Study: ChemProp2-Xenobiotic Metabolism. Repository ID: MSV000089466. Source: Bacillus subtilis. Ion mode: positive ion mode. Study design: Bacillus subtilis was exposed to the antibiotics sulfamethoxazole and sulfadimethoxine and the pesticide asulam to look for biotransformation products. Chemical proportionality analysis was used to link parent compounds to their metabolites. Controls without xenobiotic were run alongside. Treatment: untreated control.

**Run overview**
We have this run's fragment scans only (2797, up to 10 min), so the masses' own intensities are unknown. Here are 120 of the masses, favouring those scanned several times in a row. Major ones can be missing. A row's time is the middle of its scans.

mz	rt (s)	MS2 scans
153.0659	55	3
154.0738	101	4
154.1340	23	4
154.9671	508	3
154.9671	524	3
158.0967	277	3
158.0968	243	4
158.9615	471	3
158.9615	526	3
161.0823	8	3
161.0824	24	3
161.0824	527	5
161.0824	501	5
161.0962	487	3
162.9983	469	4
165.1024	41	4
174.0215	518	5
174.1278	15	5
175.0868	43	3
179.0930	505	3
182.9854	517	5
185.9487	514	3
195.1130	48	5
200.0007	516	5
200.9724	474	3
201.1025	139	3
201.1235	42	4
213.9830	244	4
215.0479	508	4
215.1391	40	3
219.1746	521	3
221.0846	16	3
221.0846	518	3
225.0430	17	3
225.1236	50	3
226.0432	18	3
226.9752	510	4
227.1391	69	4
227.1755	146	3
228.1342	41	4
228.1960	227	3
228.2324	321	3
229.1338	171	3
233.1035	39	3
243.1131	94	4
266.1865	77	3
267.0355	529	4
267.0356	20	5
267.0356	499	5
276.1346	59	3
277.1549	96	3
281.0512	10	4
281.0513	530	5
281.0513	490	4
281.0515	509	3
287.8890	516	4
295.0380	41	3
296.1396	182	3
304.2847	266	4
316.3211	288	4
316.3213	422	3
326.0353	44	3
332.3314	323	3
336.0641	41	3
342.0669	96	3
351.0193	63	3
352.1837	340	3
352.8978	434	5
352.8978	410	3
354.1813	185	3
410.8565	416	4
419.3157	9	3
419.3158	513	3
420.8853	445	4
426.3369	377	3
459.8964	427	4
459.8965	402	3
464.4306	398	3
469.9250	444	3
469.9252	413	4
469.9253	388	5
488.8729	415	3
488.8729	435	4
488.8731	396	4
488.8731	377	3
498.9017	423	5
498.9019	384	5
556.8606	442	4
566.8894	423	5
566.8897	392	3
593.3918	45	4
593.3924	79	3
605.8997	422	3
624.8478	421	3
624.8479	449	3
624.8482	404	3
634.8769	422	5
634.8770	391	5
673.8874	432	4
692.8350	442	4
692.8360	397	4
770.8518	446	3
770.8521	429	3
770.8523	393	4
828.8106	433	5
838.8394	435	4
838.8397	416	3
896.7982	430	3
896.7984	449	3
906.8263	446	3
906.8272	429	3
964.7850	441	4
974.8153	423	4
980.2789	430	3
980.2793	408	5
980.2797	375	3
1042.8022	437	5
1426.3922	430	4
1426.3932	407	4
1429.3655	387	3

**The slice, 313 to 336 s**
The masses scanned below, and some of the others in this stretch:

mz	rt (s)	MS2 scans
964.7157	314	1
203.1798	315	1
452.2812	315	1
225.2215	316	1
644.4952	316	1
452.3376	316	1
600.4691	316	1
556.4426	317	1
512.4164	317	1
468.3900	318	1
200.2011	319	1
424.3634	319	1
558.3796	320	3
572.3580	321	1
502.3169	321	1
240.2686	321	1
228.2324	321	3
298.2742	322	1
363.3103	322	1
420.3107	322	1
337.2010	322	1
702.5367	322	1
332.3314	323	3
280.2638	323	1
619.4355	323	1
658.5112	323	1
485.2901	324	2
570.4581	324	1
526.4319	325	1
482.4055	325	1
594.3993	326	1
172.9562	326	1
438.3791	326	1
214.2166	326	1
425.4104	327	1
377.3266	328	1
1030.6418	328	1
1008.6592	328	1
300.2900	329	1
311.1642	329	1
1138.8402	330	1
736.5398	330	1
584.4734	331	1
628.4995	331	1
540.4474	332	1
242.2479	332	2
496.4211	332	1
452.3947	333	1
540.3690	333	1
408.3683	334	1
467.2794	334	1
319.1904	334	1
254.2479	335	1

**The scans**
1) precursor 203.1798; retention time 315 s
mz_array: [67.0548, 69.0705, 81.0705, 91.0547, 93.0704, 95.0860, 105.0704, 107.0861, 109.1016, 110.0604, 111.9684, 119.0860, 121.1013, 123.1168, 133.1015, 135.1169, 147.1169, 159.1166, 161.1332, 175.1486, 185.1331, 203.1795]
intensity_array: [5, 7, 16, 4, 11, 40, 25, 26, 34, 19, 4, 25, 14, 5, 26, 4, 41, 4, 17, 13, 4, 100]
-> The ion is C15H23+. Estimated probability 1.00.
Fragment ions: m/z 67.0548 C5H7+; m/z 69.0705 C5H9+; m/z 81.0705 C6H9+; m/z 91.0547 C7H7+; m/z 93.0704 C7H9+; m/z 95.0860 C7H11+; m/z 105.0704 C8H9+ (C7H14 lost); m/z 107.0861 C8H11+ (C7H12 lost); m/z 109.1016 C8H13+ (C7H10 lost); m/z 119.0860 C9H11+ (C6H12 lost); m/z 121.1013 C9H13+ (C6H10 lost); m/z 123.1168 C9H15+ (C6H8 lost); m/z 133.1015 C10H13+ (C5H10 lost); m/z 135.1169 C10H15+ (C5H8 lost); m/z 147.1169 C11H15+ (C4H8 lost); m/z 159.1166 C12H15+ (C3H8 lost); m/z 161.1332 C12H17+ (C3H6 lost); m/z 175.1486 C13H19+ (C2H4 lost); m/z 203.1795 C15H23+ (precursor)

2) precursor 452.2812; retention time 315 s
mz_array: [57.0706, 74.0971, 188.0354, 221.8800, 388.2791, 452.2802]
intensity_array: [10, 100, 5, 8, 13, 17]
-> Ion C23H43NNaO4S+, likely [M+Na]+ of C23H43NO4S; structure open. Estimated probability 0.92. Likely class: Carboxylic acids and derivatives. Another ion of the same compound would help confirm this.
Fragment ions: m/z 57.0706 C4H9+; m/z 74.0971 C4H12N+; m/z 452.2802 C23H43NNaO4S+ (precursor)

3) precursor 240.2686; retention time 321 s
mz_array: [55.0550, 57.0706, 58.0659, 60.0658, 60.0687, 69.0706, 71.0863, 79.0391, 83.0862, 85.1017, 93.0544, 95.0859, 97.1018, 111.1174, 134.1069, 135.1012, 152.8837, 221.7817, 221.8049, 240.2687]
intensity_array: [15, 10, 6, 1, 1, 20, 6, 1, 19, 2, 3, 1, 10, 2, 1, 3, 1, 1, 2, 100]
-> Ion C16H34N+, likely [M+H]+ of C16H33N; structure open. Estimated probability 0.90.
Candidates for C16H33N [M+H]+, with the chance of each: 2-decyl-6-methylpiperidine, CCCCCCCCCCC1CCCC(C)N1: 36%; hexadec-7-en-1-amine, CCCCCCCCC=CCCCCCCN: 9%; other: 55%
Fragment ions: m/z 55.0550 C4H7+; m/z 57.0706 C4H9+; m/z 58.0659 C3H8N+; m/z 69.0706 C5H9+; m/z 71.0863 C5H11+; m/z 83.0862 C6H11+; m/z 85.1017 C6H13+; m/z 95.0859 C7H11+; m/z 97.1018 C7H13+; m/z 111.1174 C8H15+; m/z 240.2687 C16H34N+ (precursor)

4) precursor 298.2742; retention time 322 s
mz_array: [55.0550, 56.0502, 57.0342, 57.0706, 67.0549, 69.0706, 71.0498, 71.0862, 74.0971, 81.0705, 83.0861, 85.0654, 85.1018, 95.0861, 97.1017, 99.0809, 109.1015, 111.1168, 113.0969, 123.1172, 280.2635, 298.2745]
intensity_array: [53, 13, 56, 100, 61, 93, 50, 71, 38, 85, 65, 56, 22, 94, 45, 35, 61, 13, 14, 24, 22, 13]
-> Ion C18H36NO2+, likely [M+H]+ of C18H35NO2; structure open. Estimated probability 0.75.
Fragment ions: m/z 55.0550 C4H7+; m/z 56.0502 C3H6N+; m/z 57.0342 C3H5O+; m/z 57.0706 C4H9+; m/z 67.0549 C5H7+; m/z 69.0706 C5H9+; m/z 71.0498 C4H7O+; m/z 71.0862 C5H11+; m/z 74.0971 C4H12N+; m/z 81.0705 C6H9+; m/z 83.0861 C6H11+; m/z 85.0654 C5H9O+; m/z 85.1018 C6H13+; m/z 95.0861 C7H11+; m/z 97.1017 C7H13+; m/z 99.0809 C6H11O+; m/z 109.1015 C8H13+; m/z 111.1168 C8H15+; m/z 113.0969 C7H13O+; m/z 123.1172 C9H15+; m/z 280.2635 C18H34NO+ (H2O lost); m/z 298.2745 C18H36NO2+ (precursor)

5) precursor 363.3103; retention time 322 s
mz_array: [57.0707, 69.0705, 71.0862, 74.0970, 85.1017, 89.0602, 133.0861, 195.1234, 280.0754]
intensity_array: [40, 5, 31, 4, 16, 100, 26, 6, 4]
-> [M+H]+ of C20H42O5; probably 3,6,9,12-Tetraoxatetracosan-1-ol, CCCCCCCCCCCCOCCOCCOCCOCCO or a near isomer. Estimated probability 0.90. Likely class: Organooxygen compounds.
Fragment ions: m/z 57.0707 C4H9+; m/z 69.0705 C5H9+; m/z 71.0862 C5H11+; m/z 85.1017 C6H13+; m/z 195.1234 C8H19O5+

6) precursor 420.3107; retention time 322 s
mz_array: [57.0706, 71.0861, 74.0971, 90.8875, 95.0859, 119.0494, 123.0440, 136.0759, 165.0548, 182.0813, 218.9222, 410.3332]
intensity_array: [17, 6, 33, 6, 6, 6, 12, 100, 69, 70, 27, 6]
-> [M+H]+ of C25H41NO4. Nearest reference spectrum Tyr-C16:0, C(CCCCCCCC)CCCCCCC(=O)NC(Cc1ccc(O)cc1)C(=O)O; the fit is partial, so an isomer is as likely. Branching and double-bond position are not determined by this spectrum.
Fragment ions: m/z 57.0706 C4H9+; m/z 71.0861 C5H11+; m/z 95.0859 C7H11+; m/z 119.0494 C8H7O+; m/z 123.0440 C7H7O2+; m/z 136.0759 C8H10NO+; m/z 165.0548 C9H9O3+; m/z 182.0813 C9H12NO3+

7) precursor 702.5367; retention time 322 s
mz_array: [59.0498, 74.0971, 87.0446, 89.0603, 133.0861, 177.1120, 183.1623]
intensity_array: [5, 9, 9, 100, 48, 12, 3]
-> Ion formula probably C35H76NO12+. Estimated probability 0.58.
Candidates for C35H72O12 [M+NH4]+, with the chance of each: CCCCCCCCCCCCCOCCOCCOCCOCCOCCOCCOCCOCCOCCOCCOCCO: 41%; other: 59%
Fragment ions: m/z 59.0498 C3H7O+; m/z 87.0446 C4H7O2+; m/z 89.0603 C4H9O2+; m/z 133.0861 C6H13O3+; m/z 177.1120 C8H17O4+

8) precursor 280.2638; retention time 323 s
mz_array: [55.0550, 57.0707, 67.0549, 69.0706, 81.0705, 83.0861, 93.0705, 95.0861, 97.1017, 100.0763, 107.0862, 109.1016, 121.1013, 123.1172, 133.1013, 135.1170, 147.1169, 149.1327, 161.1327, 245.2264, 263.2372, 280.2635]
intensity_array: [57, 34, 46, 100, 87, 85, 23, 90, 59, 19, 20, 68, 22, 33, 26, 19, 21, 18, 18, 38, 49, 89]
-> Elutes with scan 4, and the two masses fit one molecule, C18H35NO2, as [M+H]+ there and [M+H-H2O]+ here. Without that clue: A weak lead: FA 18:2 amide, C18H33NO, [M+H]+. Estimated probability 0.66.
Fragment ions: m/z 55.0550 C4H7+; m/z 57.0707 C4H9+; m/z 67.0549 C5H7+; m/z 69.0706 C5H9+; m/z 81.0705 C6H9+; m/z 83.0861 C6H11+; m/z 93.0705 C7H9+; m/z 95.0861 C7H11+; m/z 97.1017 C7H13+; m/z 100.0763 C5H10NO+; m/z 107.0862 C8H11+; m/z 109.1016 C8H13+; m/z 121.1013 C9H13+; m/z 123.1172 C9H15+; m/z 133.1013 C10H13+; m/z 135.1170 C10H15+; m/z 147.1169 C11H15+; m/z 149.1327 C11H17+; m/z 245.2264 C18H29+ (H2O + NH3 lost); m/z 263.2372 C18H31O+ (NH3 lost); m/z 280.2635 C18H34NO+ (precursor)

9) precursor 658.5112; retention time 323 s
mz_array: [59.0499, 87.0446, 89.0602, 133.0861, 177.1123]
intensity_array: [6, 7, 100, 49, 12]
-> Ion C33H72NO11+, likely [M+NH4]+ of C33H68O11; structure open. Estimated probability 0.77. Likely class: Organooxygen compounds.
Candidates for C33H68O11 [M+NH4]+, with the chance of each: C13-Alcohol-10-ethoxylate, CCCCCCCCCCCCCOCCOCCOCCOCCOCCOCCOCCOCCOCCOCCO: 23%; CCCCCCCCCCCC(C)OCCOCCOCCOCCOCCOCCOCCOCCOCCOCCO: 20%; CC(C)CCCCCCCCCCOCCOCCOCCOCCOCCOCCOCCOCCOCCOCCO: 5%; other: 52%
Fragment ions: m/z 59.0499 C3H7O+; m/z 87.0446 C4H7O2+; m/z 89.0602 C4H9O2+; m/z 133.0861 C6H13O3+; m/z 177.1123 C8H17O4+

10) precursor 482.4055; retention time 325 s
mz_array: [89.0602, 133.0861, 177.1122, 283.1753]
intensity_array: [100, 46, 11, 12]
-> Ion C25H56NO7+, likely [M+NH4]+ of C25H52O7; structure open. Estimated probability 0.89. Likely class: Organooxygen compounds.
Candidates for C25H52O7 [M+NH4]+, with the chance of each: CCCCCCCCCCCCCOCCOCCOCCOCCOCCOCCO: 27%; CCCCCCCCCCCC(C)OCCOCCOCCOCCOCCOCCO (in silico): 8%; other: 65%
Fragment ions: m/z 283.1753 C12H27O7+

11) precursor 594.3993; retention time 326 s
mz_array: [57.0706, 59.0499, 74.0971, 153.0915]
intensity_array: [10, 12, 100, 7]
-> Ion formula probably C28H61KNO9+. Another ion of the same compound would help confirm this. Estimated probability 0.58.
Fragment ions: m/z 57.0706 C4H9+; m/z 59.0499 C3H7O+; m/z 74.0971 C4H12N+; m/z 153.0915 C9H13O2+

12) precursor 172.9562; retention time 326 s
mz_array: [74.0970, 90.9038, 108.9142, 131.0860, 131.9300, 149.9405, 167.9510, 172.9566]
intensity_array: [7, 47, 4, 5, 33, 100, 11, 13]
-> Reads as inorganic or metal-containing ion. Estimated probability 0.80.

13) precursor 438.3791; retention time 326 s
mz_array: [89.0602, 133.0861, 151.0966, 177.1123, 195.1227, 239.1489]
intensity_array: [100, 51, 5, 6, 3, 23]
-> Ion C23H52NO6+, likely [M+NH4]+ of C23H48O6; structure open. Estimated probability 0.89. Likely class: Organooxygen compounds.
Candidates for C23H48O6 [M+NH4]+, with the chance of each: 2-[2-[2-[2-(2-tridecoxyethoxy)ethoxy]ethoxy]ethoxy]ethanol, CCCCCCCCCCCCCOCCOCCOCCOCCOCCO: 20%; CCCCCCCCCCCC(C)OCCOCCOCCOCCOCCO (in silico): 11%; other: 69%
Fragment ions: m/z 151.0966 C6H15O4+; m/z 239.1489 C10H23O6+

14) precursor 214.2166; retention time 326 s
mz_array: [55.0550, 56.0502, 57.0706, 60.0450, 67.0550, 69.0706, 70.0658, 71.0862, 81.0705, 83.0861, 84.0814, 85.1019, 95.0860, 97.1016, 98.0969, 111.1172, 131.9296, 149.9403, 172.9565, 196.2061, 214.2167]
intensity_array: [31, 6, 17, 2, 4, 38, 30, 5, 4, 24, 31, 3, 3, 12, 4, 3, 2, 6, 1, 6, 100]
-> Ion C13H28NO+, likely [M+H]+ of C13H27NO; structure open. Estimated probability 0.79.
Fragment ions: m/z 55.0550 C4H7+; m/z 56.0502 C3H6N+; m/z 57.0706 C4H9+; m/z 60.0450 C2H6NO+; m/z 67.0550 C5H7+; m/z 69.0706 C5H9+; m/z 70.0658 C4H8N+; m/z 71.0862 C5H11+; m/z 81.0705 C6H9+; m/z 83.0861 C6H11+; m/z 84.0814 C5H10N+; m/z 85.1019 C6H13+; m/z 95.0860 C7H11+; m/z 97.1016 C7H13+; m/z 98.0969 C6H12N+; m/z 111.1172 C8H15+; m/z 196.2061 C13H26N+ (H2O lost); m/z 214.2167 C13H28NO+ (precursor)

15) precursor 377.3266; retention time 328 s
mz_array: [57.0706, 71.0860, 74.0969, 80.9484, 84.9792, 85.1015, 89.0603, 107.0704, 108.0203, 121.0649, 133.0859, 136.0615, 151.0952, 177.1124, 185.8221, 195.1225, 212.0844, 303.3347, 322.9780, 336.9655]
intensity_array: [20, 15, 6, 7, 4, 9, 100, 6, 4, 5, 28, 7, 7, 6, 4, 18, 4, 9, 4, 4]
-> Tentatively 2-[2-[2-(2-tridecoxyethoxy)ethoxy]ethoxy]ethanol, CCCCCCCCCCCCCOCCOCCOCCOCCO or a related isomer (C21H44O5, [M+H]+). Estimated probability 0.56. Likely class: Organooxygen compounds.
Fragment ions: m/z 57.0706 C4H9+; m/z 71.0860 C5H11+; m/z 85.1015 C6H13+; m/z 107.0704 C4H11O3+; m/z 121.0649 C8H9O+; m/z 195.1225 C8H19O5+

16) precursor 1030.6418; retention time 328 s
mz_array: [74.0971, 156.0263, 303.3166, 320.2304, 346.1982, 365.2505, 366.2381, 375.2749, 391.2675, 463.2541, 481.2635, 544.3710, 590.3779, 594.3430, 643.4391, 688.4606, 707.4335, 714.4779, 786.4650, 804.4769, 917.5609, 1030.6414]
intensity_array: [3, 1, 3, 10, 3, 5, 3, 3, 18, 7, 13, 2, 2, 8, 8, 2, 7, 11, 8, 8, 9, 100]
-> Ion C51H89N7NaO13+, likely [M+Na]+ of C51H89N7O13; structure open. Estimated probability 0.95.
Candidates for C51H89N7O13 [M+Na]+, with the chance of each: Gageostatin C, CCC(C)CC(C)CCCC=CC(=O)NC(CCC(=O)O)C(=O)NC(CC(C)C)C(=O)NC(CC(C)C)C(=O)NC(C(=O)NC(CC(=O)O)C(=O)NC(CC(C)C)C(=O)NC(CC(C)C)C(=O)O)C(C)C: 8%; CCC(C)CCCCCCC1CC(=O)NC(CCC(=O)O)C(=O)NC(CC(C)C)C(=O)NC(CC(C)C)C(=O)NC(C(C)C)C(=O)NC(CC(=O)O)C(=O)NC(CC(C)C)C(=O)NC(C(C)CC)C(=O)O1: 8%; Surfactin A, CC(C)CCCCCCCC1CC(=O)NC(CCC(=O)O)C(=O)NC(CC(C)C)C(=O)NC(CC(C)C)C(=O)NC(C(C)C)C(=O)NC(CC(=O)O)C(=O)NC(CC(C)C)C(=O)NC(CC(C)C)C(=O)O1: 6%; CCC(C)C1NC(=O)C(CC(C)C)NC(=O)C(CC(=O)O)NC(=O)C(C(C)C)NC(=O)C(CC(C)C)NC(=O)C(CC(C)C)NC(=O)C(CCC(=O)O)NC(=O)CC(CCCCCCCC(C)C)OC1=O: 4%; CCC(C)CCCCCCC1CC(=O)NC(CCC(=O)O)C(=O)NC(CC(C)C)C(=O)NC(CC(C)C)C(=O)NC(C(C)C)C(=O)NC(CC(=O)O)C(=O)NC(CC(C)C)C(=O)NC(CC(C)C)C(=O)O1: 4%; other: 70%
Fragment ions: m/z 74.0971 C4H12N+; m/z 320.2304 C13H30N5O4+; m/z 346.1982 C15H28N3O6+; m/z 365.2505 C14H33N6O5+; m/z 391.2675 C16H35N6O5+; m/z 1030.6414 C51H89N7NaO13+ (precursor)

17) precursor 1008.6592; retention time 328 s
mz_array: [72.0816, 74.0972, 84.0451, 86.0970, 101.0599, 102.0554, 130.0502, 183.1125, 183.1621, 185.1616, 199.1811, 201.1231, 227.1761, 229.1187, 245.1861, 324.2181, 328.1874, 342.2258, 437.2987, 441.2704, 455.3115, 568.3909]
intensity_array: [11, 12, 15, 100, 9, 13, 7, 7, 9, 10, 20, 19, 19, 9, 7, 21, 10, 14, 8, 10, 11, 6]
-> Elutes with scan 16, and the two masses fit one molecule, C51H89N7O13, as [M+Na]+ there and [M+H]+ here. So this ion is probably C51H90N7O13+.
Fragment ions: m/z 72.0816 C4H10N+; m/z 74.0972 C4H12N+; m/z 84.0451 C4H6NO+; m/z 86.0970 C5H12N+; m/z 101.0599 C5H9O2+; m/z 102.0554 C4H8NO2+; m/z 130.0502 C5H8NO3+; m/z 183.1125 C9H15N2O2+; m/z 199.1811 C11H23N2O+; m/z 201.1231 C9H17N2O3+; m/z 227.1761 C12H23N2O2+; m/z 229.1187 C10H17N2O4+; m/z 245.1861 C12H25N2O3+; m/z 328.1874 C15H26N3O5+; m/z 342.2258 C14H28N7O3+; m/z 437.2987 C19H41N4O7+; m/z 441.2704 C20H41O10+

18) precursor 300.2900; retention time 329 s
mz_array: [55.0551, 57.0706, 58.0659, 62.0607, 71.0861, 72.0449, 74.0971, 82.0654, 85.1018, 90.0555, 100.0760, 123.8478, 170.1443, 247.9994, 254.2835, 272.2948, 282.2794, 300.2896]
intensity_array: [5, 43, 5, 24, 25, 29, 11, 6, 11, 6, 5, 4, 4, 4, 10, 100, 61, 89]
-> Ion C18H38NO2+, likely [M+H]+ of C18H37NO2; structure open. Estimated probability 0.84.
Fragment ions: m/z 55.0551 C4H7+; m/z 57.0706 C4H9+; m/z 58.0659 C3H8N+; m/z 62.0607 C2H8NO+; m/z 71.0861 C5H11+; m/z 72.0449 C3H6NO+; m/z 74.0971 C4H12N+; m/z 82.0654 C5H8N+; m/z 85.1018 C6H13+; m/z 90.0555 C3H8NO2+; m/z 100.0760 C5H10NO+; m/z 272.2948 C17H38NO+ (CO lost); m/z 282.2794 C18H36NO+ (H2O lost); m/z 300.2896 C18H38NO2+ (precursor)

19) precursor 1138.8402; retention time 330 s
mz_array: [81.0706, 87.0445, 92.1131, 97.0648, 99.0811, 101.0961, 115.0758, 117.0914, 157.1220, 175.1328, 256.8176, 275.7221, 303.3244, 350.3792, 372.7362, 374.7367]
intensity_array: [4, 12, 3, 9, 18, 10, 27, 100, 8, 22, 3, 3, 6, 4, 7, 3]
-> Tentatively CC(O)COC(C)COC(C)COC(C)COC(C)COC(C)COC(C)COC(C)COC(C)COC(C)COC(C)COC(C)COC(C)COC(C)COC(C)COC(C)COC(C)COC(C)COC(C)CO (C57H116O20, [M+NH4]+). Estimated probability 0.60.
Candidates for C57H116O20 [M+NH4]+, with the chance of each: CC(O)COC(C)COC(C)COC(C)COC(C)COC(C)COC(C)COC(C)COC(C)COC(C)COC(C)COC(C)COC(C)COC(C)COC(C)COC(C)COC(C)COC(C)COC(C)CO: 60%; other: 40%
Fragment ions: m/z 81.0706 C6H9+; m/z 87.0445 C4H7O2+; m/z 97.0648 C6H9O+; m/z 99.0811 C6H11O+; m/z 101.0961 C6H13O+; m/z 115.0758 C6H11O2+; m/z 117.0914 C6H13O2+; m/z 157.1220 C9H17O2+; m/z 175.1328 C9H19O3+

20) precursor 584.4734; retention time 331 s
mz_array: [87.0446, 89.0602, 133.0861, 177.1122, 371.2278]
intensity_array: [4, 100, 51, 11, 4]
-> Tentatively CCCCCCCCCCCCCCOCCOCCOCCOCCOCCOCCOCCOCCO or a related isomer (C30H62O9, [M+NH4]+). Estimated probability 0.60. Likely class: Organooxygen compounds.
Fragment ions: m/z 87.0446 C4H7O2+; m/z 89.0602 C4H9O2+; m/z 133.0861 C6H13O3+; m/z 177.1122 C8H17O4+

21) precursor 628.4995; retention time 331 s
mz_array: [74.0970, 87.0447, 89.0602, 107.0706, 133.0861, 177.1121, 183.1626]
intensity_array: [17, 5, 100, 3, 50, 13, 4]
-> Tentatively CCCCCCCCCCCCCCOCCOCCOCCOCCOCCOCCOCCOCCOCCO or a related isomer (C32H66O10, [M+NH4]+). Estimated probability 0.64. Likely class: Organooxygen compounds.
Fragment ions: m/z 87.0447 C4H7O2+; m/z 89.0602 C4H9O2+; m/z 133.0861 C6H13O3+; m/z 177.1121 C8H17O4+

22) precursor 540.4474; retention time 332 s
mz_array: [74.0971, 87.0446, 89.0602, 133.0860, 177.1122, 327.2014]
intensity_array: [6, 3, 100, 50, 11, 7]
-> Tentatively CCCCCCCCCCCCCCOCCOCCOCCOCCOCCOCCOCCO or a related isomer (C28H58O8, [M+NH4]+). Estimated probability 0.60.
Fragment ions: m/z 327.2014 C14H31O8+

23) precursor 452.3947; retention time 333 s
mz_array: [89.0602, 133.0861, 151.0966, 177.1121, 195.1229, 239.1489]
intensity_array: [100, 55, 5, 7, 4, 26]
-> [M+NH4]+ of C24H50O6; probably CCCCCCCCCCCCCCOCCOCCOCCOCCOCCO or a near isomer. Estimated probability 0.75. Likely class: Organooxygen compounds.
Fragment ions: m/z 151.0966 C6H15O4+; m/z 239.1489 C10H23O6+

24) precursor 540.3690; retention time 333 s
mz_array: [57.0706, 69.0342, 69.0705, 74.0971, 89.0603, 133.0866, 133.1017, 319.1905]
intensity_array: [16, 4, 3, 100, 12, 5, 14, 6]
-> Ion formula probably C33H50NO5+. The call may need more than this one scan. Estimated probability 0.67.
Candidates for C33H49NO5 [M+H]+, with the chance of each: Phe-DCA, CC(CCC(=O)NC(Cc1ccccc1)C(=O)O)C1CCC2C3CCC4CC(O)CCC4(C)C3CC(O)C12C: 14%; other: 86%
Fragment ions: m/z 57.0706 C4H9+; m/z 74.0971 C4H12N+; m/z 133.1017 C10H13+; m/z 319.1905 C19H27O4+

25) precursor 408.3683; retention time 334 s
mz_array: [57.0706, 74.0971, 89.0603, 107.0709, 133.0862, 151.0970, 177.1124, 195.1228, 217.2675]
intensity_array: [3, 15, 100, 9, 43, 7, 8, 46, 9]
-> Tentatively 2-[2-[2-(2-tetradecoxyethoxy)ethoxy]ethoxy]ethanol, CCCCCCCCCCCCCCOCCOCCOCCOCCO or a related isomer (C22H46O5, [M+NH4]+). Estimated probability 0.64. Likely class: Organooxygen compounds.
Fragment ions: m/z 107.0709 C4H11O3+; m/z 151.0970 C6H15O4+; m/z 195.1228 C8H19O5+

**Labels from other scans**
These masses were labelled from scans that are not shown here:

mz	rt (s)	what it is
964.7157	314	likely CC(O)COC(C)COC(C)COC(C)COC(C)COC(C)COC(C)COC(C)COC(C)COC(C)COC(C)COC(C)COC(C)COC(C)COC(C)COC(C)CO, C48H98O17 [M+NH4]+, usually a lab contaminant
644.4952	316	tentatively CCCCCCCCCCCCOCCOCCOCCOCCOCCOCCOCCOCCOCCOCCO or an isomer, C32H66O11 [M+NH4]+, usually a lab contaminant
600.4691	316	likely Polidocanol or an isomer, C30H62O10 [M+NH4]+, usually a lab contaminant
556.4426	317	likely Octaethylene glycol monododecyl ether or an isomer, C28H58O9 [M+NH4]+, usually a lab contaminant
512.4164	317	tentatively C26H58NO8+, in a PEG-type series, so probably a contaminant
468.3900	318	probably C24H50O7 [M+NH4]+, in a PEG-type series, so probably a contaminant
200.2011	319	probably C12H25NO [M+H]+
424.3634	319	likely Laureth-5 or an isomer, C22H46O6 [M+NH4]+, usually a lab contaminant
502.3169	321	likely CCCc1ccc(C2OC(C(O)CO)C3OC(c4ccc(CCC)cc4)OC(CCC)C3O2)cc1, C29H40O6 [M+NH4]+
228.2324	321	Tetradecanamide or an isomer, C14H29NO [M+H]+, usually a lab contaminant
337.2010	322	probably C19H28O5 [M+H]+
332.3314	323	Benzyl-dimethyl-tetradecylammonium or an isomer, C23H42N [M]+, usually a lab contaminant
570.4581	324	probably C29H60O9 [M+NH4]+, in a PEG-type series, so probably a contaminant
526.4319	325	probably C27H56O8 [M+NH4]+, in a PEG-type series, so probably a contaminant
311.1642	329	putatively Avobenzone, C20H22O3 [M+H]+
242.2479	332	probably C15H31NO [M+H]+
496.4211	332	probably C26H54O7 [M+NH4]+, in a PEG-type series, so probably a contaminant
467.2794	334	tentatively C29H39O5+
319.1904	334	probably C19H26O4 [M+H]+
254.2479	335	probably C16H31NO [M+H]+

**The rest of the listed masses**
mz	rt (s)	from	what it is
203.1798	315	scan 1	C15H23+
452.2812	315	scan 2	probably C23H43NO4S [M+Na]+
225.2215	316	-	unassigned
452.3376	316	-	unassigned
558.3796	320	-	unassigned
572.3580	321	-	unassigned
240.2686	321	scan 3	probably C16H33N [M+H]+
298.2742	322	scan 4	probably C18H35NO2 [M+H]+
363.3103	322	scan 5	likely 3,6,9,12-Tetraoxatetracosan-1-ol or an isomer, C20H42O5 [M+H]+, usually a lab contaminant
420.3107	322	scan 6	tentatively Tyr-C16:0 or an isomer, C25H41NO4 [M+H]+
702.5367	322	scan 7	tentatively C35H76NO12+
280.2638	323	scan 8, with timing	tentatively FA 18:2 amide, C18H33NO [M+H]+, though it may just be [M+H-H2O]+ of the molecule that gives 298.2742 (C18H35NO2)
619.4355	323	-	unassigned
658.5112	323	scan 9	probably C33H68O11 [M+NH4]+
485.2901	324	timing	probably [M+H]+ of the molecule that gives 502.3169 (C29H40O6)
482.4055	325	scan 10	probably C25H52O7 [M+NH4]+, in a PEG-type series, so probably a contaminant
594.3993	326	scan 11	tentatively C28H61KNO9+
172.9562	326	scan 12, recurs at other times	probably an inorganic or metal-containing ion (perhaps background, or a peak's tail)
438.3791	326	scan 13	probably C23H48O6 [M+NH4]+, in a PEG-type series, so probably a contaminant
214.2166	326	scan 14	probably C13H27NO [M+H]+
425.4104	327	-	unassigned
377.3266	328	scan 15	tentatively 2-[2-[2-(2-tridecoxyethoxy)ethoxy]ethoxy]ethanol or an isomer, C21H44O5 [M+H]+, usually a lab contaminant
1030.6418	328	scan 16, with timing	probably [M+Na]+ of the molecule that gives 1008.6592 (C51H89N7O13)
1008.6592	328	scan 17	probably C51H89N7O13 [M+H]+
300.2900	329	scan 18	probably C18H37NO2 [M+H]+
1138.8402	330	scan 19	tentatively CC(O)COC(C)COC(C)COC(C)COC(C)COC(C)COC(C)COC(C)COC(C)COC(C)COC(C)COC(C)COC(C)COC(C)COC(C)COC(C)COC(C)COC(C)COC(C)CO, C57H116O20 [M+NH4]+, usually a lab contaminant
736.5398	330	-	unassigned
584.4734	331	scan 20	tentatively CCCCCCCCCCCCCCOCCOCCOCCOCCOCCOCCOCCOCCO or an isomer, C30H62O9 [M+NH4]+, usually a lab contaminant
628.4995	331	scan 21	tentatively CCCCCCCCCCCCCCOCCOCCOCCOCCOCCOCCOCCOCCOCCO or an isomer, C32H66O10 [M+NH4]+, usually a lab contaminant
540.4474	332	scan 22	tentatively CCCCCCCCCCCCCCOCCOCCOCCOCCOCCOCCOCCO or an isomer, C28H58O8 [M+NH4]+, usually a lab contaminant
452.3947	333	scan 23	likely CCCCCCCCCCCCCCOCCOCCOCCOCCOCCO or an isomer, C24H50O6 [M+NH4]+, usually a lab contaminant
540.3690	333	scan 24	tentatively C33H50NO5+
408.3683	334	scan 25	tentatively 2-[2-[2-(2-tetradecoxyethoxy)ethoxy]ethoxy]ethanol or an isomer, C22H46O5 [M+NH4]+, usually a lab contaminant

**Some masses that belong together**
- At 321 s, 2 masses probably come from one molecule, likely CCCc1ccc(C2OC(C(O)CO)C3OC(c4ccc(CCC)cc4)OC(CCC)C3O2)cc1 (C29H40O6): 502.3169 [M+NH4]+ and 485.2901 [M+H]+.
- At 328 s, 2 masses probably come from one molecule, C51H89N7O13: 1008.6592 [M+H]+ and 1030.6418 [M+Na]+.